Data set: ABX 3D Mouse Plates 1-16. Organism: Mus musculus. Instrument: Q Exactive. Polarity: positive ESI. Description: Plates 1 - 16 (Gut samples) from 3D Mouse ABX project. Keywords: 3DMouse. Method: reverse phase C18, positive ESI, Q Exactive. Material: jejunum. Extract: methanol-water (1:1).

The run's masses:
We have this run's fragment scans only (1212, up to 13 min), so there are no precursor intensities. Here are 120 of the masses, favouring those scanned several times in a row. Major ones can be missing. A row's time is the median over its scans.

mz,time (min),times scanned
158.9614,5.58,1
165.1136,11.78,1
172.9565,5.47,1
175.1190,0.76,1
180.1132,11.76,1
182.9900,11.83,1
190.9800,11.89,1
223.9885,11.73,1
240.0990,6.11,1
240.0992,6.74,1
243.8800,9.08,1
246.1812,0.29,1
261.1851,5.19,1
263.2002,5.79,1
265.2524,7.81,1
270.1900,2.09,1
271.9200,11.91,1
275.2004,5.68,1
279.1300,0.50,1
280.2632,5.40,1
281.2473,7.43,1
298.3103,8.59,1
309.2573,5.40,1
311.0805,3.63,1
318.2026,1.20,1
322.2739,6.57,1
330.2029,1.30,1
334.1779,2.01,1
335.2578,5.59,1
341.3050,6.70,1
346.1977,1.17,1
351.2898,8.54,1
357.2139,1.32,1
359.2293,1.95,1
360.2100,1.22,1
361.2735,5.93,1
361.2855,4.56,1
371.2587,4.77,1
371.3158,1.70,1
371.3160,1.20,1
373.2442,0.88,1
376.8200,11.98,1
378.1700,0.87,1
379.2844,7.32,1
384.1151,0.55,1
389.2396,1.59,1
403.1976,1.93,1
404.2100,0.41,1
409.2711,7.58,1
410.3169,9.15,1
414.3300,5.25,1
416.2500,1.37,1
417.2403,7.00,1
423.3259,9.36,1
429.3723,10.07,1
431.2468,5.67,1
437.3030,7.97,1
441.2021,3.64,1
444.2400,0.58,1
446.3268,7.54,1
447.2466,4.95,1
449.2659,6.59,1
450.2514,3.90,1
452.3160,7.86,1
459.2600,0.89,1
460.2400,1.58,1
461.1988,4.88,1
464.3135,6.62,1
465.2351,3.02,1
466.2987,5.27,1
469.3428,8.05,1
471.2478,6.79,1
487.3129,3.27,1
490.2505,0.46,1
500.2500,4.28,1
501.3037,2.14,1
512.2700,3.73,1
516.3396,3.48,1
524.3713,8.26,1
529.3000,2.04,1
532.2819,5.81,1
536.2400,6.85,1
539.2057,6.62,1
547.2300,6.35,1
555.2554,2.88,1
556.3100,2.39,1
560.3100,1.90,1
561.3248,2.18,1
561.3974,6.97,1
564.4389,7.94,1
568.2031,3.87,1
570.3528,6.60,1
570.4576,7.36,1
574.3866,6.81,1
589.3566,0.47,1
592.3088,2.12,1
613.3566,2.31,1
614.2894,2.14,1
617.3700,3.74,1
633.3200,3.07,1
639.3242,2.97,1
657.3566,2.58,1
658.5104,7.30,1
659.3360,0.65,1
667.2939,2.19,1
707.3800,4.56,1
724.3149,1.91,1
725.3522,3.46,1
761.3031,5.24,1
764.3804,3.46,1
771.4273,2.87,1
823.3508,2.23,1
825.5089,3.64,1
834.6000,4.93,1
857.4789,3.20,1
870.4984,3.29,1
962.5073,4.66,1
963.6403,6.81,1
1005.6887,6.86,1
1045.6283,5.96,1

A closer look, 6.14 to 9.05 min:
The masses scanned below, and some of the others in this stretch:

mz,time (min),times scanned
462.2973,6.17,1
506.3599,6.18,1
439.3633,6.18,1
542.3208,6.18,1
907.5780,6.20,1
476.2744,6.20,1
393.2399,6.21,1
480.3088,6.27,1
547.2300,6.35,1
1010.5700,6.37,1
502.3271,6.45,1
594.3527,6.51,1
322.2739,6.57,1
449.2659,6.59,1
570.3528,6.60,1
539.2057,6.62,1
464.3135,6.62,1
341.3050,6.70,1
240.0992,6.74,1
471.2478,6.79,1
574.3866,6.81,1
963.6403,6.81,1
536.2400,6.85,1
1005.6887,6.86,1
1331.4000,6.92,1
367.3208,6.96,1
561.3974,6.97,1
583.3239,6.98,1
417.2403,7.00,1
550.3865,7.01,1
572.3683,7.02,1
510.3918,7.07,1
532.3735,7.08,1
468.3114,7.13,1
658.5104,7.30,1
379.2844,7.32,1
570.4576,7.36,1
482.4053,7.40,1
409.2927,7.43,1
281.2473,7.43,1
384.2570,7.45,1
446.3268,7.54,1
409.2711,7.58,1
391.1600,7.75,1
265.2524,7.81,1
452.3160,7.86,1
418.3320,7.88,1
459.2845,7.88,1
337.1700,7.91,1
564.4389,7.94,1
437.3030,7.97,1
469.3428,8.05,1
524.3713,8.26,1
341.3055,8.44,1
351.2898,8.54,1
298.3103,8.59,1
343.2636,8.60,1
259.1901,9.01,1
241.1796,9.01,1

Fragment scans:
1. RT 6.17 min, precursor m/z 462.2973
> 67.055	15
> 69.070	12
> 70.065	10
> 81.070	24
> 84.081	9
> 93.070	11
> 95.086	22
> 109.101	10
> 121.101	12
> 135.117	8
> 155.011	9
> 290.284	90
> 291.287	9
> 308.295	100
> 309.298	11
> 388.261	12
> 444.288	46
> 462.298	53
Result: Likely the lipid LPE O-18:3 (C23H44NO6P, [M+H]+).
Fragment ions:
  462.298 C23H45NO6P+ (precursor)
  444.288 C23H43NO5P+ (loss of H2O)
  388.261 C20H39NO4P+ (loss of C3H6O2)
  308.295 C20H38NO+ (loss of C3H7O5P)
  290.284 C20H36N+ (loss of C3H9O6P)
  155.011 C3H8O5P+
  135.117 C10H15+
  121.101 C9H13+
  109.101 C8H13+
  95.086 C7H11+
  93.070 C7H9+
  84.081 C5H10N+
  81.070 C6H9+
  70.065 C4H8N+
  69.070 C5H9+
  67.055 C5H7+

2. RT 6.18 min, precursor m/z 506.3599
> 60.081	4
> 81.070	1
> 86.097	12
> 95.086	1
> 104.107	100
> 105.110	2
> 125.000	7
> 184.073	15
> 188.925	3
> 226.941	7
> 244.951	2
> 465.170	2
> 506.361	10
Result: Likely the lipid LPC O-18:2 (C26H52NO6P, [M+H]+).
Fragment ions:
  506.361 C26H53NO6P+ (precursor)
  184.073 C5H15NO4P+
  125.000 C2H6O4P+
  104.107 C5H14NO+
  86.097 C5H12N+

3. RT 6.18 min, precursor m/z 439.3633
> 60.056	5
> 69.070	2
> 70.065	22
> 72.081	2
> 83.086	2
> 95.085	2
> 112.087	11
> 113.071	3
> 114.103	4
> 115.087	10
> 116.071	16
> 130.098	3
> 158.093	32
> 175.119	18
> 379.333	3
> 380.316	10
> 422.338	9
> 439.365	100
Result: A weak lead: FA 18:1 amide of arginine, C24H46N4O3, [M+H]+.
Fragment ions:
  439.365 C24H47N4O3+ (precursor)
  422.338 C24H44N3O3+ (loss of NH3)
  380.316 C23H42NO3+ (loss of CH5N3)
  379.333 C23H43N2O2+ (loss of CH4N2O)
  175.119 C6H15N4O2+
  158.093 C6H12N3O2+
  130.098 C5H12N3O+
  116.071 C5H10NO2+
  115.087 C5H11N2O+
  114.103 C5H12N3+
  113.071 C5H9N2O+
  112.087 C5H10N3+
  95.085 C7H11+
  83.086 C6H11+
  72.081 C4H10N+
  70.065 C4H8N+
  69.070 C5H9+

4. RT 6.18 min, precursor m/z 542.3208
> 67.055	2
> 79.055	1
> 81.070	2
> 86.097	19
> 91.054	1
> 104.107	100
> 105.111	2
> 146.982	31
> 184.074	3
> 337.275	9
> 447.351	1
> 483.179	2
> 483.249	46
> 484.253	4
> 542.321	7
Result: Ion formula C26H50NNaO7P+; adduct and structure open. Likely class: Glycerophospholipids.
Fragment ions:
  542.321 C26H50NNaO7P+ (precursor)
  483.249 C23H41NaO7P+ (loss of C3H9N)
  337.275 C21H37O3+
  146.982 C2H5NaO4P+
  104.107 C5H14NO+
  86.097 C5H12N+

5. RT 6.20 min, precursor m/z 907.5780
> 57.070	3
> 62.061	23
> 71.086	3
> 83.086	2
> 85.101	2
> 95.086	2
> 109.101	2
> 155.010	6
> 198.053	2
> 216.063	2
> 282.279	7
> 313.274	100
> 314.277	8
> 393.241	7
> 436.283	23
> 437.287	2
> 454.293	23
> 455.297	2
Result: Ion formula C42H89N2O14P2+; adduct and structure open. Likely class: Glycerophospholipids.
Fragment ions:
  454.293 C21H45NO7P+
  436.283 C21H43NO6P+
  393.241 C19H38O6P+
  313.274 C19H37O3+
  282.279 C18H36NO+
  155.010 C3H8O5P+
  62.061 C2H8NO+

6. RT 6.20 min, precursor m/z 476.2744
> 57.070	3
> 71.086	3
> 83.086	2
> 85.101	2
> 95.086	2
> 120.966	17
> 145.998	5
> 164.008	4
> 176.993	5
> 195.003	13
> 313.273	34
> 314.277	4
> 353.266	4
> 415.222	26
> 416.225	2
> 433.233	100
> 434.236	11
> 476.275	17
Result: Lipid LPE 16:0 (C21H44NO7P, [M+Na]+), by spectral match. Class: lysophosphatidylethanolamine.
Fragment ions:
  476.275 C21H44NNaO7P+ (precursor)
  433.233 C19H39NaO7P+ (loss of C2H5N)
  415.222 C19H37NaO6P+ (loss of C2H7NO)
  353.266 C19H38NaO4+ (loss of C2H6NO3P)
  313.273 C19H37O3+ (loss of C2H7NNaO4P)
  195.003 C3H9NaO6P+
  176.993 C3H7NaO5P+
  164.008 C2H8NNaO4P+
  145.998 C2H6NNaO3P+
  95.086 C7H11+
  85.101 C6H13+
  83.086 C6H11+
  71.086 C5H11+
  57.070 C4H9+

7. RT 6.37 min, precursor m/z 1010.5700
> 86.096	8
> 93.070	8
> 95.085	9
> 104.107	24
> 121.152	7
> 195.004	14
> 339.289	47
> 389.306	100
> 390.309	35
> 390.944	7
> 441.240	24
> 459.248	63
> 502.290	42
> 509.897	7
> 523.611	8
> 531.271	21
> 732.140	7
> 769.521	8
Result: By mass alone: 104.107 C5H14NO+, 95.085 C7H11+, 93.070 C7H9+, 86.096 C5H12N+.

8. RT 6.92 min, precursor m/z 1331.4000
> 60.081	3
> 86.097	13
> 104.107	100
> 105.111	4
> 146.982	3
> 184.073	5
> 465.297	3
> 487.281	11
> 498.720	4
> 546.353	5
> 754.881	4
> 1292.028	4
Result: By mass alone: 104.107 C5H14NO+, 86.097 C5H12N+.

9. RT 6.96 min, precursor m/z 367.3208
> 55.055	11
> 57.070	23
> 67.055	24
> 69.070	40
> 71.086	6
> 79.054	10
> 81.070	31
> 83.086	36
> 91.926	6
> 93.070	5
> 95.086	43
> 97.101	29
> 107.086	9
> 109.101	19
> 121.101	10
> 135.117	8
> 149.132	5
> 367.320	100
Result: Ion formula C23H43O3+; adduct and structure open. Likely class: Glycerolipids.
Fragment ions:
  367.320 C23H43O3+ (precursor)
  149.132 C11H17+
  135.117 C10H15+
  121.101 C9H13+
  109.101 C8H13+
  107.086 C8H11+
  97.101 C7H13+
  95.086 C7H11+
  93.070 C7H9+
  83.086 C6H11+
  81.070 C6H9+
  79.054 C6H7+
  71.086 C5H11+
  69.070 C5H9+
  67.055 C5H7+
  57.070 C4H9+
  55.055 C4H7+

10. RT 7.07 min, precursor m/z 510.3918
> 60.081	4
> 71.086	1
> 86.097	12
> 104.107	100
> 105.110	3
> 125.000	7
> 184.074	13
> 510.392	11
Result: C26H56NO6P, seen as [M+H]+: LPC O-18:0. Class: ether lysophosphatidylcholine.
Fragment ions:
  510.392 C26H57NO6P+ (precursor)
  184.074 C5H15NO4P+
  125.000 C2H6O4P+
  104.107 C5H14NO+
  86.097 C5H12N+
  71.086 C5H11+
  60.081 C3H10N+

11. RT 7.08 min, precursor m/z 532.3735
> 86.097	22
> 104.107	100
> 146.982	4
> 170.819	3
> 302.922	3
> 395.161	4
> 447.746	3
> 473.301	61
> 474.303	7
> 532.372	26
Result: Comes out with scan 10, and the two masses fit one molecule, C26H56NO6P, as [M+H]+ there and [M+Na]+ here. C26H56NO6P, seen as [M+Na]+: LPC O-18:0. Compound class: ether lysophosphatidylcholine.
Fragment ions:
  532.372 C26H56NNaO6P+ (precursor)
  473.301 C23H47NaO6P+ (loss of C3H9N)
  146.982 C2H5NaO4P+
  104.107 C5H14NO+
  86.097 C5H12N+

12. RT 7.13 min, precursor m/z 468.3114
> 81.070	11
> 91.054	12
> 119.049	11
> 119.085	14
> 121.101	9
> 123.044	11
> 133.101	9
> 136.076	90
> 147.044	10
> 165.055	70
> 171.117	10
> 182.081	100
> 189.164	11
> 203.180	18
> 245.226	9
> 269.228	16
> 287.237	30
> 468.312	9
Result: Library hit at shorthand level: FA 20:4 amide of tyrosine | C29H41NO4 | [M+H]+. The chain is known only by its carbons and double bonds. Class: N-acyl amide.
Fragment ions:
  468.312 C29H42NO4+ (precursor)
  287.237 C20H31O+ (loss of C9H11NO3)
  269.228 C20H29+ (loss of C9H13NO4)
  245.226 C18H29+
  203.180 C15H23+
  189.164 C14H21+
  182.081 C9H12NO3+
  171.117 C13H15+
  165.055 C9H9O3+
  147.044 C9H7O2+
  136.076 C8H10NO+
  133.101 C10H13+
  123.044 C7H7O2+
  121.101 C9H13+
  119.085 C9H11+
  119.049 C8H7O+
  91.054 C7H7+
  81.070 C6H9+

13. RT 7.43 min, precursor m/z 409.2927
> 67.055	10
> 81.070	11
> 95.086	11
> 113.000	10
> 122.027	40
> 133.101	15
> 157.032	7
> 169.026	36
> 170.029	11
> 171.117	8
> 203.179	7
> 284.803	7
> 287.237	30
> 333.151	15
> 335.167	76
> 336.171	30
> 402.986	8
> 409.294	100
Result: By mass alone: 171.117 C13H15+, 133.101 C10H13+, 95.086 C7H11+, 81.070 C6H9+, 67.055 C5H7+.

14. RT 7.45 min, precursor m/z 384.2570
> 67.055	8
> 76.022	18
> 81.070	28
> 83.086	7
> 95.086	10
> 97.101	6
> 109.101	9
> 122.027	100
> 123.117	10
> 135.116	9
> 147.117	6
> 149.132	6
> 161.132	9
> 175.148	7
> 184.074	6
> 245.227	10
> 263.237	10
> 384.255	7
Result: Likely formula C21H37NO3S ([M+H]+, ion C21H38NO3S+).
Fragment ions:
  384.255 C21H38NO3S+ (precursor)
  263.237 C18H31O+ (loss of C3H7NO2S)
  245.227 C18H29+ (loss of C3H9NO3S)
  175.148 C13H19+
  161.132 C12H17+
  149.132 C11H17+
  147.117 C11H15+
  135.116 C10H15+
  123.117 C9H15+
  122.027 C3H8NO2S+
  109.101 C8H13+
  97.101 C7H13+
  95.086 C7H11+
  83.086 C6H11+
  81.070 C6H9+
  76.022 C2H6NS+
  67.055 C5H7+

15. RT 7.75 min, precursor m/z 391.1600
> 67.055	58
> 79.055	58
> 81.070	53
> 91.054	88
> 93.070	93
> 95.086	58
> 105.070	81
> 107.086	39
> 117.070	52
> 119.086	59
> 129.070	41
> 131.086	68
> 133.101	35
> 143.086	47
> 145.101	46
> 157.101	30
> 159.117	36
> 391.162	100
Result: Ion C17H27O10+; neutral C17H26O10, RDBE 5; structure open.
Fragment ions:
  391.162 C17H27O10+ (precursor)
  159.117 C12H15+
  157.101 C12H13+
  145.101 C11H13+
  143.086 C11H11+
  133.101 C10H13+
  131.086 C10H11+
  129.070 C10H9+
  119.086 C9H11+
  117.070 C9H9+
  107.086 C8H11+
  105.070 C8H9+
  95.086 C7H11+
  93.070 C7H9+
  91.054 C7H7+
  81.070 C6H9+
  79.055 C6H7+
  67.055 C5H7+

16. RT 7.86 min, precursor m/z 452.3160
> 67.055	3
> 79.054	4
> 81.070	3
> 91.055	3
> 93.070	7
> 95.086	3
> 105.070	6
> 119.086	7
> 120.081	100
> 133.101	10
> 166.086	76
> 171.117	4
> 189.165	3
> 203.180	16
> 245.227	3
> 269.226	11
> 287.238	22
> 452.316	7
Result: Likely formula C29H41NO3 ([M+H]+, ion C29H42NO3+). Likely class: Carboxylic acids and derivatives.
Fragment ions:
  452.316 C29H42NO3+ (precursor)
  287.238 C20H31O+ (loss of C9H11NO2)
  269.226 C20H29+ (loss of C9H13NO3)
  203.180 C15H23+
  166.086 C9H12NO2+
  133.101 C10H13+
  120.081 C8H10N+
  119.086 C9H11+
  105.070 C8H9+
  93.070 C7H9+

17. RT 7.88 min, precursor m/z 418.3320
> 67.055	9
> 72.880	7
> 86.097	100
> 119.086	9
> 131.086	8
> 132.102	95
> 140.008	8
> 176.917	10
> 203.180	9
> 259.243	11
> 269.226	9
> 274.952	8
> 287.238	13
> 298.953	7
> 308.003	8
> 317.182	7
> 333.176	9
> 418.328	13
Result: Likely formula C26H43NO3 ([M+H]+, ion C26H44NO3+). Likely class: Carboxylic acids and derivatives.
Fragment ions:
  418.328 C26H44NO3+ (precursor)
  287.238 C20H31O+ (loss of C6H13NO2)
  269.226 C20H29+ (loss of C6H15NO3)
  259.243 C19H31+ (loss of C7H13NO3)
  203.180 C15H23+
  132.102 C6H14NO2+
  131.086 C10H11+
  119.086 C9H11+
  86.097 C5H12N+
  67.055 C5H7+

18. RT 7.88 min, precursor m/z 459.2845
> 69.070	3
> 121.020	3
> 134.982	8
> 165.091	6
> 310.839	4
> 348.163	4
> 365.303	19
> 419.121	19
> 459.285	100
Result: Likely formula C22H45O6P ([M+Na]+, ion C22H45NaO6P+). This ion alone may not settle the call.
Fragment ions:
  459.285 C22H45NaO6P+ (precursor)
  365.303 C21H42NaO3+ (loss of CH3O3P)
  165.091 C10H13O2+
  134.982 CH5NaO4P+
  69.070 C5H9+

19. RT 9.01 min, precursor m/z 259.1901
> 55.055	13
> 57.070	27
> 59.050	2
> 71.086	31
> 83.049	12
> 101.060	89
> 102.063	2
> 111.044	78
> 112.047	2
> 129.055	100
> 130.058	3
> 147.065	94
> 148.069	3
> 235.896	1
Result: Likely Mono(2-ethylhexyl) adipate, CCCCC(CC)COC(=O)CCCCC(=O)O or a close isomer (C14H26O4, [M+H]+). Likely class: Fatty Acyls.
Chance of each structure for C14H26O4 [M+H]+:
  0.40 Mono(2-ethylhexyl) adipate, CCCCC(CC)COC(=O)CCCCC(=O)O
  0.04 Diisobutyl adipate, CC(C)COC(=O)CCCCC(=O)OCC(C)C
  0.56 none of these
Fragment ions:
  147.065 C6H11O4+ (loss of C8H16)
  129.055 C6H9O3+ (loss of C8H18O)
  111.044 C6H7O2+
  101.060 C5H9O2+ (loss of C9H18O2)
  83.049 C5H7O+ (loss of C9H20O3)
  71.086 C5H11+ (loss of C9H16O4)
  57.070 C4H9+
  55.055 C4H7+

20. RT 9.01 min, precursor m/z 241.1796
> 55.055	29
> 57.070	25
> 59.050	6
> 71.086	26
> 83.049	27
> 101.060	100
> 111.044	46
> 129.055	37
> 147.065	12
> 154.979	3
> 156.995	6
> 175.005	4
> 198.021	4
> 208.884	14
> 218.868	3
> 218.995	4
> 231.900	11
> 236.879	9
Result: Comes out with scan 19, and together they fit one molecule, C14H26O4, as [M+H]+ there and [M+H-H2O]+ here. So this ion is probably C14H25O3+.
Fragment ions:
  129.055 C6H9O3+ (loss of C8H16)
  111.044 C6H7O2+ (loss of C8H18O)
  101.060 C5H9O2+ (loss of C9H16O)
  83.049 C5H7O+ (loss of C9H18O2)
  71.086 C5H11+ (loss of C9H14O3)
  59.050 C3H7O+ (loss of C11H18O2)
  57.070 C4H9+ (loss of C10H16O3)
  55.055 C4H7+ (loss of C10H18O3)

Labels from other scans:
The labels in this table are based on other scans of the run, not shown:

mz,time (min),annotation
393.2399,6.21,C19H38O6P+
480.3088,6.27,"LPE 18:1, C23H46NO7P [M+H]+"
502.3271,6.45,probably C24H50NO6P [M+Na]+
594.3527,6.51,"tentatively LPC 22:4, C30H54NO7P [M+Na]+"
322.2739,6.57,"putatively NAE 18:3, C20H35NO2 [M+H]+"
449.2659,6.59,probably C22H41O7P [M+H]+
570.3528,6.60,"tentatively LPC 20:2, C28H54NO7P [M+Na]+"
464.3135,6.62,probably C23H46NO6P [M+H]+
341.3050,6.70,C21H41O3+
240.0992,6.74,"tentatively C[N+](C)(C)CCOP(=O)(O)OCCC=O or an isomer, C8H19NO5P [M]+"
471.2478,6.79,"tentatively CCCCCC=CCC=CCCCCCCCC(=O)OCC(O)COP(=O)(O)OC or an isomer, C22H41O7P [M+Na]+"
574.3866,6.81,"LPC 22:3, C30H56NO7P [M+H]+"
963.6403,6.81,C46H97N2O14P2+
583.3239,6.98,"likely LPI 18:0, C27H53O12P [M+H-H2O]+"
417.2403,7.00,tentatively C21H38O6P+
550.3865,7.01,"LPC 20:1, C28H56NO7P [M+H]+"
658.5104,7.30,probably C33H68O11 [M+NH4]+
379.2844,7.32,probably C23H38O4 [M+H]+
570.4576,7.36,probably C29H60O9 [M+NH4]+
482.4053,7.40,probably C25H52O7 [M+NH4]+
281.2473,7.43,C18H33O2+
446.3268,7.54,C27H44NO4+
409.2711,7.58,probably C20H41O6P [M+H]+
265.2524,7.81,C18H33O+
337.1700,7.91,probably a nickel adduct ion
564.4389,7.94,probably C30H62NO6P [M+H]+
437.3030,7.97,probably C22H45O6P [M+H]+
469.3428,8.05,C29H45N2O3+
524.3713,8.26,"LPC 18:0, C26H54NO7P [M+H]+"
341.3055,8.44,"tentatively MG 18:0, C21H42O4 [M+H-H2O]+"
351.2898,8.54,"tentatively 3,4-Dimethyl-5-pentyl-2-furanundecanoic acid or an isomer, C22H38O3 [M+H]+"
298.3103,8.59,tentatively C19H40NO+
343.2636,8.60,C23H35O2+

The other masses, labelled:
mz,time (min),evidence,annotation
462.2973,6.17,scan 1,"likely LPE O-18:3, C23H44NO6P [M+H]+"
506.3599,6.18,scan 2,"likely LPC O-18:2, C26H52NO6P [M+H]+"
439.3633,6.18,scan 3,"tentatively FA 18:1 amide of arginine, C24H46N4O3 [M+H]+"
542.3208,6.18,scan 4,C26H50NNaO7P+
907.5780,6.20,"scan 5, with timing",probably [2M+H]+ of the molecule that gives 476.2744 (putatively LPE 16:0)
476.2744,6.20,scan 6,"putatively LPE 16:0, C21H44NO7P [M+Na]+"
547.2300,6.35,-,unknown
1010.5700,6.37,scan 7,unknown
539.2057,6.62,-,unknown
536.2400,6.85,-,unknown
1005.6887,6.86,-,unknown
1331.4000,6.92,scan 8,unknown
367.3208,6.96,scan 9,C23H43O3+
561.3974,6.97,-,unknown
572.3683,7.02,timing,probably [M+Na]+ of the molecule that gives 550.3865 (LPC 20:1)
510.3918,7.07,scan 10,"putatively LPC O-18:0, C26H56NO6P [M+H]+"
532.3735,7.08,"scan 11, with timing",probably [M+Na]+ of the molecule that gives 510.3918 (putatively LPC O-18:0)
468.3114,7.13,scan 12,"putatively FA 20:4 amide of tyrosine, C29H41NO4 [M+H]+"
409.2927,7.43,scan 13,unknown
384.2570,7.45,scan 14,probably C21H37NO3S [M+H]+
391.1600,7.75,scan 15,C17H27O10+
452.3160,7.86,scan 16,probably C29H41NO3 [M+H]+
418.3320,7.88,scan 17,probably C26H43NO3 [M+H]+
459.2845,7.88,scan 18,probably C22H45O6P [M+Na]+
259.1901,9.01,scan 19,"likely Mono(2-ethylhexyl) adipate or an isomer, C14H26O4 [M+H]+, usually a lab contaminant"
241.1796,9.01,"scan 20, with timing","probably [M+H-H2O]+ of the molecule that gives 259.1901 (likely Mono(2-ethylhexyl) adipate or an isomer), usually a lab contaminant"

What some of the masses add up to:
- At 6.20 min, 2 masses probably come from one molecule, putatively LPE 16:0 (C21H44NO7P): 476.2744 [M+Na]+ and 907.5780 [2M+H]+.
- At 7.01 min, 2 masses probably come from one molecule, LPC 20:1 (C28H56NO7P): 550.3865 [M+H]+ and 572.3683 [M+Na]+.
- At 7.07 min, 2 masses probably come from one molecule, putatively LPC O-18:0 (C26H56NO6P): 510.3918 [M+H]+ and 532.3735 [M+Na]+.
- At 9.01 min, 2 masses probably come from one molecule, likely Mono(2-ethylhexyl) adipate or an isomer (C14H26O4), usually a lab contaminant: 259.1901 [M+H]+ and 241.1796 [M+H-H2O]+.